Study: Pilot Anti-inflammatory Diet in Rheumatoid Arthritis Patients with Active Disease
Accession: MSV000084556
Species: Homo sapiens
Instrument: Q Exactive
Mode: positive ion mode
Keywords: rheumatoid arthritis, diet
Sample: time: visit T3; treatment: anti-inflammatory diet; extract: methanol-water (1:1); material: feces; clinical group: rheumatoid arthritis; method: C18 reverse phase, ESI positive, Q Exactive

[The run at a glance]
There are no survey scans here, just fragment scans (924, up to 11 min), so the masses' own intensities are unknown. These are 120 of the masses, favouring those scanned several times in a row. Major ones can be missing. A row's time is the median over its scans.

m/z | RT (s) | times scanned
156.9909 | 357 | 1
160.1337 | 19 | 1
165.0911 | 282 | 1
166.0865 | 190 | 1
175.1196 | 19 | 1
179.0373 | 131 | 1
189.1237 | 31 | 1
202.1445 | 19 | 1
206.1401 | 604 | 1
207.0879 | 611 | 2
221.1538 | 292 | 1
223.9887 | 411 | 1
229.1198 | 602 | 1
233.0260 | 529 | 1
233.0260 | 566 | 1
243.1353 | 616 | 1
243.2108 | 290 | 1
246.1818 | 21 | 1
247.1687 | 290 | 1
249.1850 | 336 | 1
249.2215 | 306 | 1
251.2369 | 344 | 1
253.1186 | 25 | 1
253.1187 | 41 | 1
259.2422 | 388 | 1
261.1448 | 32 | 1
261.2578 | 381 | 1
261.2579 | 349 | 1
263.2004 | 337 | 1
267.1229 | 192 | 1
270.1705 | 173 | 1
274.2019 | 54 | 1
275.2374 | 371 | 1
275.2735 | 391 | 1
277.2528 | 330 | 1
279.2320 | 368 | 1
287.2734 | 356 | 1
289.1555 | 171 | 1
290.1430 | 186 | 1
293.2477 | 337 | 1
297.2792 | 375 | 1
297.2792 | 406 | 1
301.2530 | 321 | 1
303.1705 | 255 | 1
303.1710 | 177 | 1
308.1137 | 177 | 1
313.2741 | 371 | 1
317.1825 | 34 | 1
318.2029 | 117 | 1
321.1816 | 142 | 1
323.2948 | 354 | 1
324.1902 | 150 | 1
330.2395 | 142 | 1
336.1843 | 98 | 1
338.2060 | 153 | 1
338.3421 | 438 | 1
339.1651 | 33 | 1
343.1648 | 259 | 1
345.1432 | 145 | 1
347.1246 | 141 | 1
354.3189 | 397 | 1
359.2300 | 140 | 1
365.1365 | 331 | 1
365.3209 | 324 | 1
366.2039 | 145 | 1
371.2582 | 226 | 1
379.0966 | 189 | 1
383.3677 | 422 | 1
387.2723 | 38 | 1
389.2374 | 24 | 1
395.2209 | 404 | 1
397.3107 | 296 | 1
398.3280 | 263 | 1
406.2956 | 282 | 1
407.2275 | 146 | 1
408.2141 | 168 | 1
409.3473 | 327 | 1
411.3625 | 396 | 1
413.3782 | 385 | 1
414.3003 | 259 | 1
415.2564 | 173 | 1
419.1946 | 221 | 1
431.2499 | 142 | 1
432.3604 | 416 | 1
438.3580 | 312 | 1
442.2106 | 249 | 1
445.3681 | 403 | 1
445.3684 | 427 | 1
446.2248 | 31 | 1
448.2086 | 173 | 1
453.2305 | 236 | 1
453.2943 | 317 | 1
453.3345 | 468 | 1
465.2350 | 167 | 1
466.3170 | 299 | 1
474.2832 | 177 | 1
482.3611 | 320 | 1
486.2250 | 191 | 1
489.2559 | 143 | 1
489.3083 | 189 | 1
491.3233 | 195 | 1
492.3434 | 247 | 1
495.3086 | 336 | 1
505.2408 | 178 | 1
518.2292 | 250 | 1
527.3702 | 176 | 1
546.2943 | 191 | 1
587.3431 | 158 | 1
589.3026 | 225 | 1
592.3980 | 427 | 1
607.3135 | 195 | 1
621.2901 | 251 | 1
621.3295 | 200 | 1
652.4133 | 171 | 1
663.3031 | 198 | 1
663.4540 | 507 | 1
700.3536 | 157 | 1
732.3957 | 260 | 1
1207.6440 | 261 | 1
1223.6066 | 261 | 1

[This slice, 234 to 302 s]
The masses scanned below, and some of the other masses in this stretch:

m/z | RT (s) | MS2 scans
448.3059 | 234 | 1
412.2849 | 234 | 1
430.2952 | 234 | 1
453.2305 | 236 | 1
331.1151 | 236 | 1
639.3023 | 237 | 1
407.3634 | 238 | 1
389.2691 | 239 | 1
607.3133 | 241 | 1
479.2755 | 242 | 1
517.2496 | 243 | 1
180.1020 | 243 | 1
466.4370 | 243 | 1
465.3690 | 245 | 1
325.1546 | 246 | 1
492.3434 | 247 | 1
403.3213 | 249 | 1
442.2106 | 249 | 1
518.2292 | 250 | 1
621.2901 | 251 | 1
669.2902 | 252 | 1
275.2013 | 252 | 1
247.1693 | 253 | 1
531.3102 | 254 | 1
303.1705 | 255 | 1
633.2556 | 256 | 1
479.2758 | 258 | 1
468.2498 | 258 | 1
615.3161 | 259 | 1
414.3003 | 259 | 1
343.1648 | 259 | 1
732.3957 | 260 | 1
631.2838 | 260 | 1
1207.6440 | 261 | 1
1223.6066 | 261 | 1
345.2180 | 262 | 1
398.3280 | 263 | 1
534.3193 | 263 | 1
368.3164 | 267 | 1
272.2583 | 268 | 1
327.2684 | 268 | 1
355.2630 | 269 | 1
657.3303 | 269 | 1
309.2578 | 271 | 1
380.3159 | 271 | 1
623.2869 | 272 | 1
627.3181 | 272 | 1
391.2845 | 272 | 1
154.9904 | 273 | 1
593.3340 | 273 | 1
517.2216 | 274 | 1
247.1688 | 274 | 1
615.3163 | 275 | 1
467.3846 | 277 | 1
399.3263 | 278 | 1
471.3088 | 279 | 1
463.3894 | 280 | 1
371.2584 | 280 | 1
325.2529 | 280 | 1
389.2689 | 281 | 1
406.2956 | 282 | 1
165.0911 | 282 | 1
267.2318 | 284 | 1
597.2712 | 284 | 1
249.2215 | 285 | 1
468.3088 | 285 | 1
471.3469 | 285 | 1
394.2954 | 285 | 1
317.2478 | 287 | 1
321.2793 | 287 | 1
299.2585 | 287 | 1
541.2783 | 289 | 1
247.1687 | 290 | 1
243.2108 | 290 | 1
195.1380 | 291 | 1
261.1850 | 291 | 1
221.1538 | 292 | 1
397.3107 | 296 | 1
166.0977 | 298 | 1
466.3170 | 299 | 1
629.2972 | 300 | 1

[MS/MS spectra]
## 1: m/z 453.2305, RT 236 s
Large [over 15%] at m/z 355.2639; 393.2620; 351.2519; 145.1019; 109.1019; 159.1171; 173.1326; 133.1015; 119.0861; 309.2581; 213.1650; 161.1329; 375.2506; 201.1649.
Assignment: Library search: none. Formula: undetermined. Small ions: 173.1326 C13H17+, 161.1329 C12H17+, 159.1171 C12H15+, 145.1019 C11H13+, 133.1015 C10H13+, 119.0861 C9H11+, 109.1019 C8H13+.

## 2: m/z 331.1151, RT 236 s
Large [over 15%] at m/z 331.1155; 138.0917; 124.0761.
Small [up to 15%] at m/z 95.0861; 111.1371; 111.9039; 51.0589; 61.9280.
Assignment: Composition C16H20NaO6+; not identified further. Another ion of the same compound would help confirm this.

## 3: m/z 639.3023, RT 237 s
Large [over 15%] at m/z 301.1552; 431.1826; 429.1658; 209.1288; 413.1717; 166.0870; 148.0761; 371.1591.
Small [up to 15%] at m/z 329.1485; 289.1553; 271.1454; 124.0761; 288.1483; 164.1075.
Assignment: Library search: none. Formula: undetermined. Small ions: 164.1075 C10H14NO+, 124.0761 C7H10NO+.

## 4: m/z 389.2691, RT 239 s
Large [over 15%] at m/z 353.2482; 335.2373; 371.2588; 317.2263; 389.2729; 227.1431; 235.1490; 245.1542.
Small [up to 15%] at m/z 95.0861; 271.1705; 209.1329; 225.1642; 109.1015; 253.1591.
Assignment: Composition C24H37O4+; not identified further. Class: Steroids and steroid derivatives.
Peak formulas, by exact mass: 389.2729 C24H37O4+ precursor; 371.2588 C24H35O3+ (H2O lost); 353.2482 C24H33O2+ (2 H2O lost); 335.2373 C24H31O+ (3 H2O lost); 317.2263 C24H29+; 271.1705 C18H23O2+; 245.1542 C16H21O2+; 227.1431 C16H19O+; 225.1642 C17H21+; 209.1329 C16H17+; 109.1015 C8H13+; 95.0861 C7H11+

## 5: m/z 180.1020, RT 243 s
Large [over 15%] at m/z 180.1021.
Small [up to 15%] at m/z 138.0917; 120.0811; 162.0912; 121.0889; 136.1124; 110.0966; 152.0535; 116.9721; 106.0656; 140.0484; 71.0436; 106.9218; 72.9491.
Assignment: Composition C10H14NO2+; not identified further. May be an in-source fragment.
Peak formulas, by exact mass: 180.1021 C10H14NO2+ precursor; 162.0912 C10H12NO+ (H2O lost); 138.0917 C8H12NO+ (C2H2O lost); 136.1124 C9H14N+ (CO2 lost); 121.0889 C8H11N+•; 120.0811 C8H10N+ (C2H4O2 lost); 110.0966 C7H12N+ (C3H2O2 lost); 106.0656 C7H8N+ (C3H6O2 lost)

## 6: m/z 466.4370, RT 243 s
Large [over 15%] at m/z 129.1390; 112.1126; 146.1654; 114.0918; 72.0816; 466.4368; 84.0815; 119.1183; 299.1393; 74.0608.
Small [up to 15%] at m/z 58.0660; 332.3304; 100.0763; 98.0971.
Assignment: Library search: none. Formula candidates: C28H56N3O2+ 0.45. Small ions: 146.1654 C7H20N3+, 129.1390 C7H17N2+, 119.1183 C5H15N2O+, 114.0918 C6H12NO+, 112.1126 C7H14N+, 100.0763 C5H10NO+, 98.0971 C6H12N+, 84.0815 C5H10N+, 74.0608 C3H8NO+, 72.0816 C4H10N+, 58.0660 C3H8N+.

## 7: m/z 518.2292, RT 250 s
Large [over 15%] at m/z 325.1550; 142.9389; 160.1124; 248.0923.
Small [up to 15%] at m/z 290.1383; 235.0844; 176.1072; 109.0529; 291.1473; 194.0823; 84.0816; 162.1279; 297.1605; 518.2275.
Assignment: Ion formula probably C29H32N3O6+.
Peak formulas, by exact mass: 518.2275 C29H32N3O6+ precursor; 325.1550 C19H21N2O3+; 297.1605 C18H21N2O2+; 291.1473 C16H21NO4+•; 248.0923 C13H14NO4+; 235.0844 C12H13NO4+•; 194.0823 C10H12NO3+; 176.1072 C11H14NO+; 162.1279 C11H16N+; 160.1124 C11H14N+; 109.0529 C6H7NO+•; 84.0816 C5H10N+

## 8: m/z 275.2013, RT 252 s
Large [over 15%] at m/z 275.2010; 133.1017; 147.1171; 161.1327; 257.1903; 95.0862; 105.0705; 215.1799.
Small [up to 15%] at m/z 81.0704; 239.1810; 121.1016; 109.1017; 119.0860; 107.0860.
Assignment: Composition C18H27O2+; not identified further.
Peak formulas, by exact mass: 275.2010 C18H27O2+ precursor; 257.1903 C18H25O+ (H2O lost); 239.1810 C18H23+ (2 H2O lost); 215.1799 C16H23+ (C2H4O2 lost); 161.1327 C12H17+; 147.1171 C11H15+; 133.1017 C10H13+; 121.1016 C9H13+; 119.0860 C9H11+; 109.1017 C8H13+; 107.0860 C8H11+; 105.0705 C8H9+; 95.0862 C7H11+; 81.0704 C6H9+

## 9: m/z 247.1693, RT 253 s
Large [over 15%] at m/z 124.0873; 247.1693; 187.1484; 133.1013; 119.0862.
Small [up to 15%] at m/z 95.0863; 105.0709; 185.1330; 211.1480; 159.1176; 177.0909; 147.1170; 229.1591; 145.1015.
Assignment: Composition C16H23O2+; not identified further.
Peak formulas, by exact mass: 247.1693 C16H23O2+ precursor; 229.1591 C16H21O+ (H2O lost); 211.1480 C16H19+ (2 H2O lost); 187.1484 C14H19+ (C2H4O2 lost); 185.1330 C14H17+ (C2H6O2 lost); 177.0909 C11H13O2+ (C5H10 lost); 159.1176 C12H15+ (C4H8O2 lost); 147.1170 C11H15+; 145.1015 C11H13+; 133.1013 C10H13+; 119.0862 C9H11+; 105.0709 C8H9+; 95.0863 C7H11+

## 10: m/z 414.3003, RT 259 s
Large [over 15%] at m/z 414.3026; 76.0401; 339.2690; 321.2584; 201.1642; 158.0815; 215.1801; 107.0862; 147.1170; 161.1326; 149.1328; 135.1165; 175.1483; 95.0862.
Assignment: [M+H-2H2O]+ of Glycoursodeoxycholic acid (C26H43NO5); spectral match. CC(CCC(=O)NCC(=O)O)C1CCC2C3C(O)CC4CC(O)CCC4(C)C3CCC12C Stereochemistry is not determined.
Peak formulas, by exact mass: 414.3026 C26H40NO3+ precursor; 339.2690 C24H35O+ (C2H5NO2 lost); 321.2584 C24H33+ (C2H7NO3 lost); 215.1801 C16H23+; 201.1642 C15H21+; 175.1483 C13H19+; 161.1326 C12H17+; 158.0815 C7H12NO3+; 149.1328 C11H17+; 147.1170 C11H15+; 135.1165 C10H15+; 107.0862 C8H11+; 95.0862 C7H11+; 76.0401 C2H6NO2+

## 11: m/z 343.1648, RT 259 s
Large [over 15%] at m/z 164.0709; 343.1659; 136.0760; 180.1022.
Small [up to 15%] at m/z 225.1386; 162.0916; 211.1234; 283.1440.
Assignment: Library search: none. Formula candidates: C19H23N2O4+ 0.83. If right, neutral C19H22N2O4, [M+H]+. Assuming C19H23N2O4+: fragments: 225.1386 C15H17N2+, 211.1234 C14H15N2+, 180.1022 C10H14NO2+, 164.0709 C9H10NO2+, 162.0916 C10H12NO+, 136.0760 C8H10NO+.

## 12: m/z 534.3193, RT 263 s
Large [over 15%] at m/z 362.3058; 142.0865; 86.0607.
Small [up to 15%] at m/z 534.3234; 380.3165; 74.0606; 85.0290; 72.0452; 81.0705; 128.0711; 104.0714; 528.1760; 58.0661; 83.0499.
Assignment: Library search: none. Formula candidates: C26H49NO8P+ 0.54. If right, neutral C26H48NO8P, [M+H]+. Assuming C26H49NO8P+: fragments: 380.3165 C23H42NO3+, 362.3058 C23H40NO2+, 142.0865 C7H12NO2+, 86.0607 C4H8NO+, 85.0290 C4H5O2+, 81.0705 C6H9+, 74.0606 C3H8NO+, 72.0452 C3H6NO+.

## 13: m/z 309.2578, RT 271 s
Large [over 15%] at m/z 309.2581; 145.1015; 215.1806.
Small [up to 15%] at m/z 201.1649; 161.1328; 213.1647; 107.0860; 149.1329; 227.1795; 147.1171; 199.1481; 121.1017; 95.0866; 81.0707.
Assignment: Composition C23H33+; not identified further. Another ion of the same compound would help confirm this.
Peak formulas, by exact mass: 309.2581 C23H33+ precursor; 227.1795 C17H23+ (C6H10 lost); 215.1806 C16H23+ (C7H10 lost); 213.1647 C16H21+ (C7H12 lost); 201.1649 C15H21+; 199.1481 C15H19+; 161.1328 C12H17+; 149.1329 C11H17+; 147.1171 C11H15+; 145.1015 C11H13+; 121.1017 C9H13+; 107.0860 C8H11+; 95.0866 C7H11+; 81.0707 C6H9+

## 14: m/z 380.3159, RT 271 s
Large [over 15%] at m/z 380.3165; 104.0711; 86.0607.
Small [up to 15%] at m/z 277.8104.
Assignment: C23H42NO3+; most likely C23H41NO3 as [M+H]+. No structure assigned.
Peak formulas, by exact mass: 380.3165 C23H42NO3+ precursor; 104.0711 C4H10NO2+; 86.0607 C4H8NO+

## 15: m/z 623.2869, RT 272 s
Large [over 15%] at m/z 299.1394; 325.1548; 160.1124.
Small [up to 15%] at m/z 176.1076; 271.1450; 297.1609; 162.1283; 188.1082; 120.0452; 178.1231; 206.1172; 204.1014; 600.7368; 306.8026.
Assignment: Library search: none. Formula: undetermined. Small ions: 162.1283 C11H16N+, 160.1124 C11H14N+.

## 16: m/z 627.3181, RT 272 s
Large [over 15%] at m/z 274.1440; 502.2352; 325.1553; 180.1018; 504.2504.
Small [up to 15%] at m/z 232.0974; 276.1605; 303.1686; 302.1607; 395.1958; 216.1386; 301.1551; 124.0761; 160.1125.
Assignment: Ion formula probably C36H43N4O6+. A better scan would help confirm this.
Peak formulas, by exact mass: 504.2504 C29H34N3O5+; 502.2352 C29H32N3O5+; 325.1553 C19H21N2O3+; 302.1607 C14H24NO6+; 301.1551 C17H21N2O3+; 276.1605 C16H22NO3+; 274.1440 C16H20NO3+; 232.0974 C13H14NO3+; 216.1386 C14H18NO+; 180.1018 C10H14NO2+; 160.1125 C11H14N+; 124.0761 C7H10NO+

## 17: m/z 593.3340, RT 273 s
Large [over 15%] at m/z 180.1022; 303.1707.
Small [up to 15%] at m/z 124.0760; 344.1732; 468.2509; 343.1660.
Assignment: [M+H]+ of C33H44N4O6, probably Urobilinogen, CCC1=C(C)C(Cc2[nH]c(Cc3[nH]c(CC4NC(=O)C(C)=C4CC)c(C)c3CCC(=O)O)c(CCC(=O)O)c2C)NC1=O. Class: Tetrapyrroles and derivatives.
Peak formulas, by exact mass: 468.2509 C26H34N3O5+; 303.1707 C17H23N2O3+; 180.1022 C10H14NO2+; 124.0760 C7H10NO+
Candidates for C33H44N4O6 [M+H]+, with the chance of each: 0.71 Urobilinogen, CCC1=C(C)C(Cc2[nH]c(Cc3[nH]c(CC4NC(=O)C(C)=C4CC)c(C)c3CCC(=O)O)c(CCC(=O)O)c2C)NC1=O; 0.06 CCC1=C(C)C(Cc2[nH]c(Cc3[nH]c(CC4NC(=O)C(CC)=C4C)c(C)c3CCC(=O)O)c(CCC(=O)O)c2C)NC1=O; 0.23 none of these

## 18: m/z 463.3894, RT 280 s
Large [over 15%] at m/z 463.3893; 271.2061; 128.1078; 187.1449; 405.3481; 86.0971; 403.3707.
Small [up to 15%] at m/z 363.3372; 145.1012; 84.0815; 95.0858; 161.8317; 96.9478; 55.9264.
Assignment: Ion formula probably C28H51N2O3+.
Peak formulas, by exact mass: 463.3893 C28H51N2O3+ precursor; 405.3481 C25H45N2O2+ (C3H6O lost); 403.3707 C26H47N2O+ (C2H4O2 lost); 363.3372 C23H43N2O+; 187.1449 C9H19N2O2+; 145.1012 C11H13+; 128.1078 C7H14NO+; 95.0858 C7H11+; 86.0971 C5H12N+; 84.0815 C5H10N+

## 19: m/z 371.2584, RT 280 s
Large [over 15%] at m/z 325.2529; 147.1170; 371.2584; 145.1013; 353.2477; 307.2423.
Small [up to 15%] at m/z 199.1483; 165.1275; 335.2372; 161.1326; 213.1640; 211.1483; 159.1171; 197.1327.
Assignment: Composition C24H35O3+; not identified further. Class: Steroids and steroid derivatives. May be an in-source fragment.
Peak formulas, by exact mass: 371.2584 C24H35O3+ precursor; 353.2477 C24H33O2+ (H2O lost); 335.2372 C24H31O+ (2 H2O lost); 325.2529 C23H33O+ (CH2O2 lost); 307.2423 C23H31+ (CH2O2 + H2O lost); 213.1640 C16H21+; 211.1483 C16H19+; 199.1483 C15H19+; 197.1327 C15H17+; 165.1275 C11H17O+; 161.1326 C12H17+; 159.1171 C12H15+; 147.1170 C11H15+; 145.1013 C11H13+

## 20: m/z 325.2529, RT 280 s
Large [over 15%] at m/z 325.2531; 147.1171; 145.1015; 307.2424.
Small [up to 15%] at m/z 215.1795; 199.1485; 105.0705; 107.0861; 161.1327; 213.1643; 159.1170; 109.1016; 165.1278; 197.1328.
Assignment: Composition C23H33O+; not identified further.
Peak formulas, by exact mass: 325.2531 C23H33O+ precursor; 307.2424 C23H31+ (H2O lost); 215.1795 C16H23+; 213.1643 C16H21+; 199.1485 C15H19+; 197.1328 C15H17+; 165.1278 C11H17O+; 161.1327 C12H17+; 159.1170 C12H15+; 147.1171 C11H15+; 145.1015 C11H13+; 109.1016 C8H13+; 107.0861 C8H11+; 105.0705 C8H9+

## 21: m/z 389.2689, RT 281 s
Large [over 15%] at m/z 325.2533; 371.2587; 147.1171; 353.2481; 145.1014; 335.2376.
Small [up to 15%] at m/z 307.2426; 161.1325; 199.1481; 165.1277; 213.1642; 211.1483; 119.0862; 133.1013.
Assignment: Composition C24H37O4+; not identified further. Class: Steroids and steroid derivatives.
Peak formulas, by exact mass: 371.2587 C24H35O3+ (H2O lost); 353.2481 C24H33O2+ (2 H2O lost); 335.2376 C24H31O+ (3 H2O lost); 325.2533 C23H33O+ (CH2O2 + H2O lost); 307.2426 C23H31+; 213.1642 C16H21+; 211.1483 C16H19+; 199.1481 C15H19+; 165.1277 C11H17O+; 161.1325 C12H17+; 147.1171 C11H15+; 145.1014 C11H13+; 133.1013 C10H13+; 119.0862 C9H11+

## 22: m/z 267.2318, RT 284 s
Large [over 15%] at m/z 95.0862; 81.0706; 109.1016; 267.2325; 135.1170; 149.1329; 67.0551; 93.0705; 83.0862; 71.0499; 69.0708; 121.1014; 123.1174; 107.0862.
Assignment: Level 3: related to FA 20:2, with -C3H6 (-42.0470 Da). So [M+H]+ of C17H30O2. Probably C3H6 fewer (shorter chain); the site is not known. The scaffold is a hypothesis.
Peak formulas, by exact mass: 267.2325 C17H31O2+ precursor; 149.1329 C11H17+; 135.1170 C10H15+; 123.1174 C9H15+; 121.1014 C9H13+; 109.1016 C8H13+; 107.0862 C8H11+; 95.0862 C7H11+; 93.0705 C7H9+; 83.0862 C6H11+; 81.0706 C6H9+; 69.0708 C5H9+; 67.0551 C5H7+

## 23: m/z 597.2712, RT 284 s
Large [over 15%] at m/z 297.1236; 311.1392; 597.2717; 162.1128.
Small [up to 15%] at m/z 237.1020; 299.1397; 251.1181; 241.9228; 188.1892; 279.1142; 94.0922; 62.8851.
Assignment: Ion formula probably C34H37N4O6+.
Peak formulas, by exact mass: 597.2717 C34H37N4O6+ precursor; 311.1392 C18H19N2O3+; 299.1397 C17H19N2O3+; 297.1236 C17H17N2O3+; 279.1142 C17H15N2O2+; 251.1181 C16H15N2O+; 162.1128 C7H16NO3+

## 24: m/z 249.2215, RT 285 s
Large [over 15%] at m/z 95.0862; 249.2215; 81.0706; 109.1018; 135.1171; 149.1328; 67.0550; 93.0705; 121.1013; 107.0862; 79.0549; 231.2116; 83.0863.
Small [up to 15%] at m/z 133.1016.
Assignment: Appears at about the same time as scan 22, and the two masses fit one molecule, C17H30O2, as [M+H]+ there and [M+H-H2O]+ here. The ion is then C17H29O+.
Peak formulas, by exact mass: 249.2215 C17H29O+ precursor; 231.2116 C17H27+ (H2O lost); 149.1328 C11H17+; 135.1171 C10H15+; 133.1016 C10H13+; 121.1013 C9H13+; 109.1018 C8H13+; 107.0862 C8H11+; 95.0862 C7H11+; 93.0705 C7H9+; 83.0863 C6H11+; 81.0706 C6H9+; 79.0549 C6H7+; 67.0550 C5H7+

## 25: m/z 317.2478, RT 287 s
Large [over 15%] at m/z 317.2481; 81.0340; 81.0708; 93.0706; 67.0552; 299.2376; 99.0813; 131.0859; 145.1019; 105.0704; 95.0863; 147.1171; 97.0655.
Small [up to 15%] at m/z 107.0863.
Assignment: Composition C21H33O2+; not identified further.
Peak formulas, by exact mass: 317.2481 C21H33O2+ precursor; 299.2376 C21H31O+ (H2O lost); 147.1171 C11H15+; 145.1019 C11H13+; 131.0859 C10H11+; 107.0863 C8H11+; 105.0704 C8H9+; 99.0813 C6H11O+; 97.0655 C6H9O+; 95.0863 C7H11+; 93.0706 C7H9+; 81.0708 C6H9+; 81.0340 C5H5O+; 67.0552 C5H7+

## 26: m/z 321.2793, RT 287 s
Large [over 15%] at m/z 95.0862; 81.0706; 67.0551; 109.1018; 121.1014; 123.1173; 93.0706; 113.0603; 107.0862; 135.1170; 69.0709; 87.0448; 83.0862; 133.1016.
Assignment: Composition C21H37O2+; not identified further.
Peak formulas, by exact mass: 135.1170 C10H15+; 133.1016 C10H13+; 123.1173 C9H15+; 121.1014 C9H13+; 113.0603 C6H9O2+; 109.1018 C8H13+; 107.0862 C8H11+; 95.0862 C7H11+; 93.0706 C7H9+; 87.0448 C4H7O2+; 83.0862 C6H11+; 81.0706 C6H9+; 69.0709 C5H9+; 67.0551 C5H7+

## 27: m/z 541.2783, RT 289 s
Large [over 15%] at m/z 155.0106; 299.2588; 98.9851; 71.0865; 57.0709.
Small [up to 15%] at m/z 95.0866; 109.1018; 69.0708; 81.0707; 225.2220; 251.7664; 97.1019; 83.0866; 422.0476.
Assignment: Tentatively the lipid LPI 15:0 (C24H47O12P, [M+H-H2O]+).
Peak formulas, by exact mass: 299.2588 C18H35O3+; 225.2220 C15H29O+; 155.0106 C3H8O5P+; 109.1018 C8H13+; 98.9851 H4O4P+; 97.1019 C7H13+; 95.0866 C7H11+; 83.0866 C6H11+; 81.0707 C6H9+; 71.0865 C5H11+; 69.0708 C5H9+; 57.0709 C4H9+

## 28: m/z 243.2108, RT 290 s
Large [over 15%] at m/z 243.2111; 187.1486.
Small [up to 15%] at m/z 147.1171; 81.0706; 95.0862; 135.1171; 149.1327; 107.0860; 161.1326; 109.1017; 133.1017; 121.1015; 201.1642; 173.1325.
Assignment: Composition C18H27+; not identified further.
Peak formulas, by exact mass: 243.2111 C18H27+ precursor; 201.1642 C15H21+ (C3H6 lost); 187.1486 C14H19+ (C4H8 lost); 173.1325 C13H17+ (C5H10 lost); 161.1326 C12H17+ (C6H10 lost); 149.1327 C11H17+ (C7H10 lost); 147.1171 C11H15+ (C7H12 lost); 135.1171 C10H15+; 133.1017 C10H13+; 121.1015 C9H13+; 109.1017 C8H13+; 107.0860 C8H11+; 95.0862 C7H11+; 81.0706 C6H9+

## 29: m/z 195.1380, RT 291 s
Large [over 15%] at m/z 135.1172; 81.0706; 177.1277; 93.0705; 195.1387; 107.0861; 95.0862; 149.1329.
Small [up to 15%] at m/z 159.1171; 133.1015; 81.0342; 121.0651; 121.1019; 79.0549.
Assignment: Composition C12H19O2+; not identified further.
Peak formulas, by exact mass: 195.1387 C12H19O2+ precursor; 177.1277 C12H17O+ (H2O lost); 159.1171 C12H15+ (2 H2O lost); 149.1329 C11H17+ (CH2O2 lost); 135.1172 C10H15+ (C2H4O2 lost); 133.1015 C10H13+ (C2H6O2 lost); 121.1019 C9H13+ (C3H6O2 lost); 121.0651 C8H9O+ (C4H10O lost); 107.0861 C8H11+ (C4H8O2 lost); 95.0862 C7H11+; 93.0705 C7H9+; 81.0706 C6H9+; 81.0342 C5H5O+; 79.0549 C6H7+

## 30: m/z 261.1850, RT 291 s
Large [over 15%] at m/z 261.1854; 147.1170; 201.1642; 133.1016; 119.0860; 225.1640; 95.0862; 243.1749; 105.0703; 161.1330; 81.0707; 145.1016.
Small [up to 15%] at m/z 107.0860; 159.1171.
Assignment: Composition C17H25O2+; not identified further. May be an in-source fragment.
Peak formulas, by exact mass: 261.1854 C17H25O2+ precursor; 243.1749 C17H23O+ (H2O lost); 225.1640 C17H21+ (2 H2O lost); 201.1642 C15H21+ (C2H4O2 lost); 161.1330 C12H17+; 159.1171 C12H15+; 147.1170 C11H15+; 145.1016 C11H13+; 133.1016 C10H13+; 119.0860 C9H11+; 107.0860 C8H11+; 105.0703 C8H9+; 95.0862 C7H11+; 81.0707 C6H9+

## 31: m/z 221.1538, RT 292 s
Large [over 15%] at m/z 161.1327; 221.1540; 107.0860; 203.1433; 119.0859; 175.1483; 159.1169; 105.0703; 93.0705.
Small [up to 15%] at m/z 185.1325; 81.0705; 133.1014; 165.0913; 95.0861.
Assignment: C14H21O2+; most likely C14H20O2 as [M+H]+. No structure assigned.
Peak formulas, by exact mass: 221.1540 C14H21O2+ precursor; 203.1433 C14H19O+ (H2O lost); 185.1325 C14H17+ (2 H2O lost); 175.1483 C13H19+ (CH2O2 lost); 165.0913 C10H13O2+ (C4H8 lost); 161.1327 C12H17+ (C2H4O2 lost); 159.1169 C12H15+ (C2H6O2 lost); 133.1014 C10H13+ (C4H8O2 lost); 119.0859 C9H11+; 107.0860 C8H11+; 105.0703 C8H9+; 95.0861 C7H11+; 93.0705 C7H9+; 81.0705 C6H9+

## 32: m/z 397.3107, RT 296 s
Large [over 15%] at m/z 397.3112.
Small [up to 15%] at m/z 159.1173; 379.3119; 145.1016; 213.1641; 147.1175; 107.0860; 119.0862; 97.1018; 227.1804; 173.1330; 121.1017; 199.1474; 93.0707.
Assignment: Composition C27H41O2+; not identified further.
Peak formulas, by exact mass: 397.3112 C27H41O2+ precursor; 227.1804 C17H23+; 213.1641 C16H21+; 173.1330 C13H17+; 159.1173 C12H15+; 147.1175 C11H15+; 145.1016 C11H13+; 121.1017 C9H13+; 119.0862 C9H11+; 107.0860 C8H11+; 97.1018 C7H13+; 93.0707 C7H9+

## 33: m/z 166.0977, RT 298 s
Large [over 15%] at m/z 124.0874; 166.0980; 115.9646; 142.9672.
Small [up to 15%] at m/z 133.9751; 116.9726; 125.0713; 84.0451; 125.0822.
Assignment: C8H12N3O+; most likely C8H11N3O as [M+H]+. No structure assigned.
Peak formulas, by exact mass: 166.0980 C8H12N3O+ precursor; 125.0713 C6H9N2O+ (C2H3N lost); 124.0874 C6H10N3+ (C2H2O lost); 84.0451 C4H6NO+ (C4H6N2 lost)
Candidates for C8H11N3O [M+H]+, with the chance of each: 0.05 N-(4,6-dimethylpyrimidin-2-yl)acetamide, CC(=O)Nc1nc(C)cc(C)n1; 0.05 N-(2,5-dimethylpyrimidin-4-yl)acetamide, CC(=O)Nc1nc(C)ncc1C (in silico); 0.90 none of these

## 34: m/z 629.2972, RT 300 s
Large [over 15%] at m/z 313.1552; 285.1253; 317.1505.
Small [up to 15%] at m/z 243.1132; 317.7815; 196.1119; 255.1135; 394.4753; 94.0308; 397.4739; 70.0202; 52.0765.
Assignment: Ion formula probably C35H41N4O7+.
Peak formulas, by exact mass: 317.1505 C17H21N2O4+; 313.1552 C18H21N2O3+; 285.1253 C16H17N2O3+; 255.1135 C15H15N2O2+; 243.1132 C14H15N2O2+; 196.1119 C14H14N+

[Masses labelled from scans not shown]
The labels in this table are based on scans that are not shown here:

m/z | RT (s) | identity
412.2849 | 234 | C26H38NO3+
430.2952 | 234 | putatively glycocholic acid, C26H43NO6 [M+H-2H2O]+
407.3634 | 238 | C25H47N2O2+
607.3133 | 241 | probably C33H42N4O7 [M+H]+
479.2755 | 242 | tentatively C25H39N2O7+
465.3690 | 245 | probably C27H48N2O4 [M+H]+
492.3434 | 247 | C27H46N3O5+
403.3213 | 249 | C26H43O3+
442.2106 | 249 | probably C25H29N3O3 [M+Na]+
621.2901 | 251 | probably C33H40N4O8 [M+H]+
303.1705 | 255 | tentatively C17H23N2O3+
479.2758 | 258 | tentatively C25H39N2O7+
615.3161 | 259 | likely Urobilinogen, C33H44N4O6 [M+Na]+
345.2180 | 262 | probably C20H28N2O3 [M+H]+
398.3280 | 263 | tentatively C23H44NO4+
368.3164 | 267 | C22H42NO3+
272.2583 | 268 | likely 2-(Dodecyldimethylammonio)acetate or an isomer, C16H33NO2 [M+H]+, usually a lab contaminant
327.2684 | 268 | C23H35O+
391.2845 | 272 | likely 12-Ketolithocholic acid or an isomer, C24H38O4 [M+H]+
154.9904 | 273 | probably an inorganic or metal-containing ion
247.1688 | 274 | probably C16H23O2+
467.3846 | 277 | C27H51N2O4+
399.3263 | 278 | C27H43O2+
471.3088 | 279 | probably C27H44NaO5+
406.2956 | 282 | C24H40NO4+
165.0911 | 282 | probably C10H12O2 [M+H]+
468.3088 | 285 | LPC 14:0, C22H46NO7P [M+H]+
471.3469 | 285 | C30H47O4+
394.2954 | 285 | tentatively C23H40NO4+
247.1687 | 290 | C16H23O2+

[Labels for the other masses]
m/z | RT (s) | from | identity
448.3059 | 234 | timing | probably [M+H-H2O]+ of the molecule that gives 430.2952 (putatively glycocholic acid)
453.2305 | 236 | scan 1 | unlabelled
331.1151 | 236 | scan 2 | probably C16H20NaO6+
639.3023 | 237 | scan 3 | unlabelled
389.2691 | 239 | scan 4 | C24H37O4+
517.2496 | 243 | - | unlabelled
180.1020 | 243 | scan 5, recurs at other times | C10H14NO2+ (perhaps background, or a peak's tail)
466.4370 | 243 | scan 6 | unlabelled
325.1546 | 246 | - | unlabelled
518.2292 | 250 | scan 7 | tentatively C29H32N3O6+
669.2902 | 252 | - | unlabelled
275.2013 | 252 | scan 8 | C18H27O2+
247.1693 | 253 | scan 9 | C16H23O2+
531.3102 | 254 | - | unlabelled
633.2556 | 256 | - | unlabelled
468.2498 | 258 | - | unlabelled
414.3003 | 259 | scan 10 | putatively Glycoursodeoxycholic acid, C26H43NO5 [M+H-2H2O]+
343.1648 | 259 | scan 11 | unlabelled
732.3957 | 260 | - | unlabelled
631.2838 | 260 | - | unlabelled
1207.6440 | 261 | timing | probably [2M+Na]+ of the molecule that gives 615.3161 (likely Urobilinogen)
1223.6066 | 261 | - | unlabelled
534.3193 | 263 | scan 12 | unlabelled
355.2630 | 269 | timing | probably [M+H-2H2O]+ of the molecule that gives 391.2845 (likely 12-Ketolithocholic acid or an isomer)
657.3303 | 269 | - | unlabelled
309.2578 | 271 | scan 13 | probably C23H33+
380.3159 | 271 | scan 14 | probably C23H41NO3 [M+H]+
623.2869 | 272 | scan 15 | unlabelled
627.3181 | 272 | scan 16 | tentatively C36H43N4O6+
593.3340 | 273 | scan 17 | likely Urobilinogen, C33H44N4O6 [M+H]+
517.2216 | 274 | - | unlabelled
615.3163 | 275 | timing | probably [M+Na]+ of the molecule that gives 593.3340 (likely Urobilinogen)
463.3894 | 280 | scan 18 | tentatively C28H51N2O3+
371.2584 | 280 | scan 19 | C24H35O3+
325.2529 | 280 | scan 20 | C23H33O+
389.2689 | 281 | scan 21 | C24H37O4+
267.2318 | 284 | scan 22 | probably C17H30O2 [M+H]+
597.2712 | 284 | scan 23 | tentatively C34H37N4O6+
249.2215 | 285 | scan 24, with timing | probably [M+H-H2O]+ of the molecule that gives 267.2318 (C17H30O2)
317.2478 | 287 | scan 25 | C21H33O2+
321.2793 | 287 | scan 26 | C21H37O2+
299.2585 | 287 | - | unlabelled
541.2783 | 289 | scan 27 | tentatively LPI 15:0, C24H47O12P [M+H-H2O]+
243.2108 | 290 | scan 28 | C18H27+
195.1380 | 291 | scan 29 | C12H19O2+
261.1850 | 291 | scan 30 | C17H25O2+
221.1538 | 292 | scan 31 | probably C14H20O2 [M+H]+
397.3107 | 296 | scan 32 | C27H41O2+
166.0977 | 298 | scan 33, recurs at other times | probably C8H11N3O [M+H]+ (perhaps background, or a peak's tail)
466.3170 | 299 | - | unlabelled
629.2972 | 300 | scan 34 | tentatively C35H41N4O7+

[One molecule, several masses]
- At 234 s, 2 masses probably come from one molecule, putatively glycocholic acid (C26H43NO6): 430.2952 [M+H-2H2O]+ and 448.3059 [M+H-H2O]+.
- At 259 s, 2 masses probably come from one molecule, likely Urobilinogen (C33H44N4O6): 615.3161 [M+Na]+ and 1207.6440 [2M+Na]+.
- At 272 s, 2 masses probably come from one molecule, likely 12-Ketolithocholic acid or an isomer (C24H38O4): 391.2845 [M+H]+ and 355.2630 [M+H-2H2O]+.
- At 273 s, 2 masses probably come from one molecule, likely Urobilinogen (C33H44N4O6): 593.3340 [M+H]+ and 615.3163 [M+Na]+.
- At 284 s, 2 masses probably come from one molecule, C17H30O2: 267.2318 [M+H]+ and 249.2215 [M+H-H2O]+.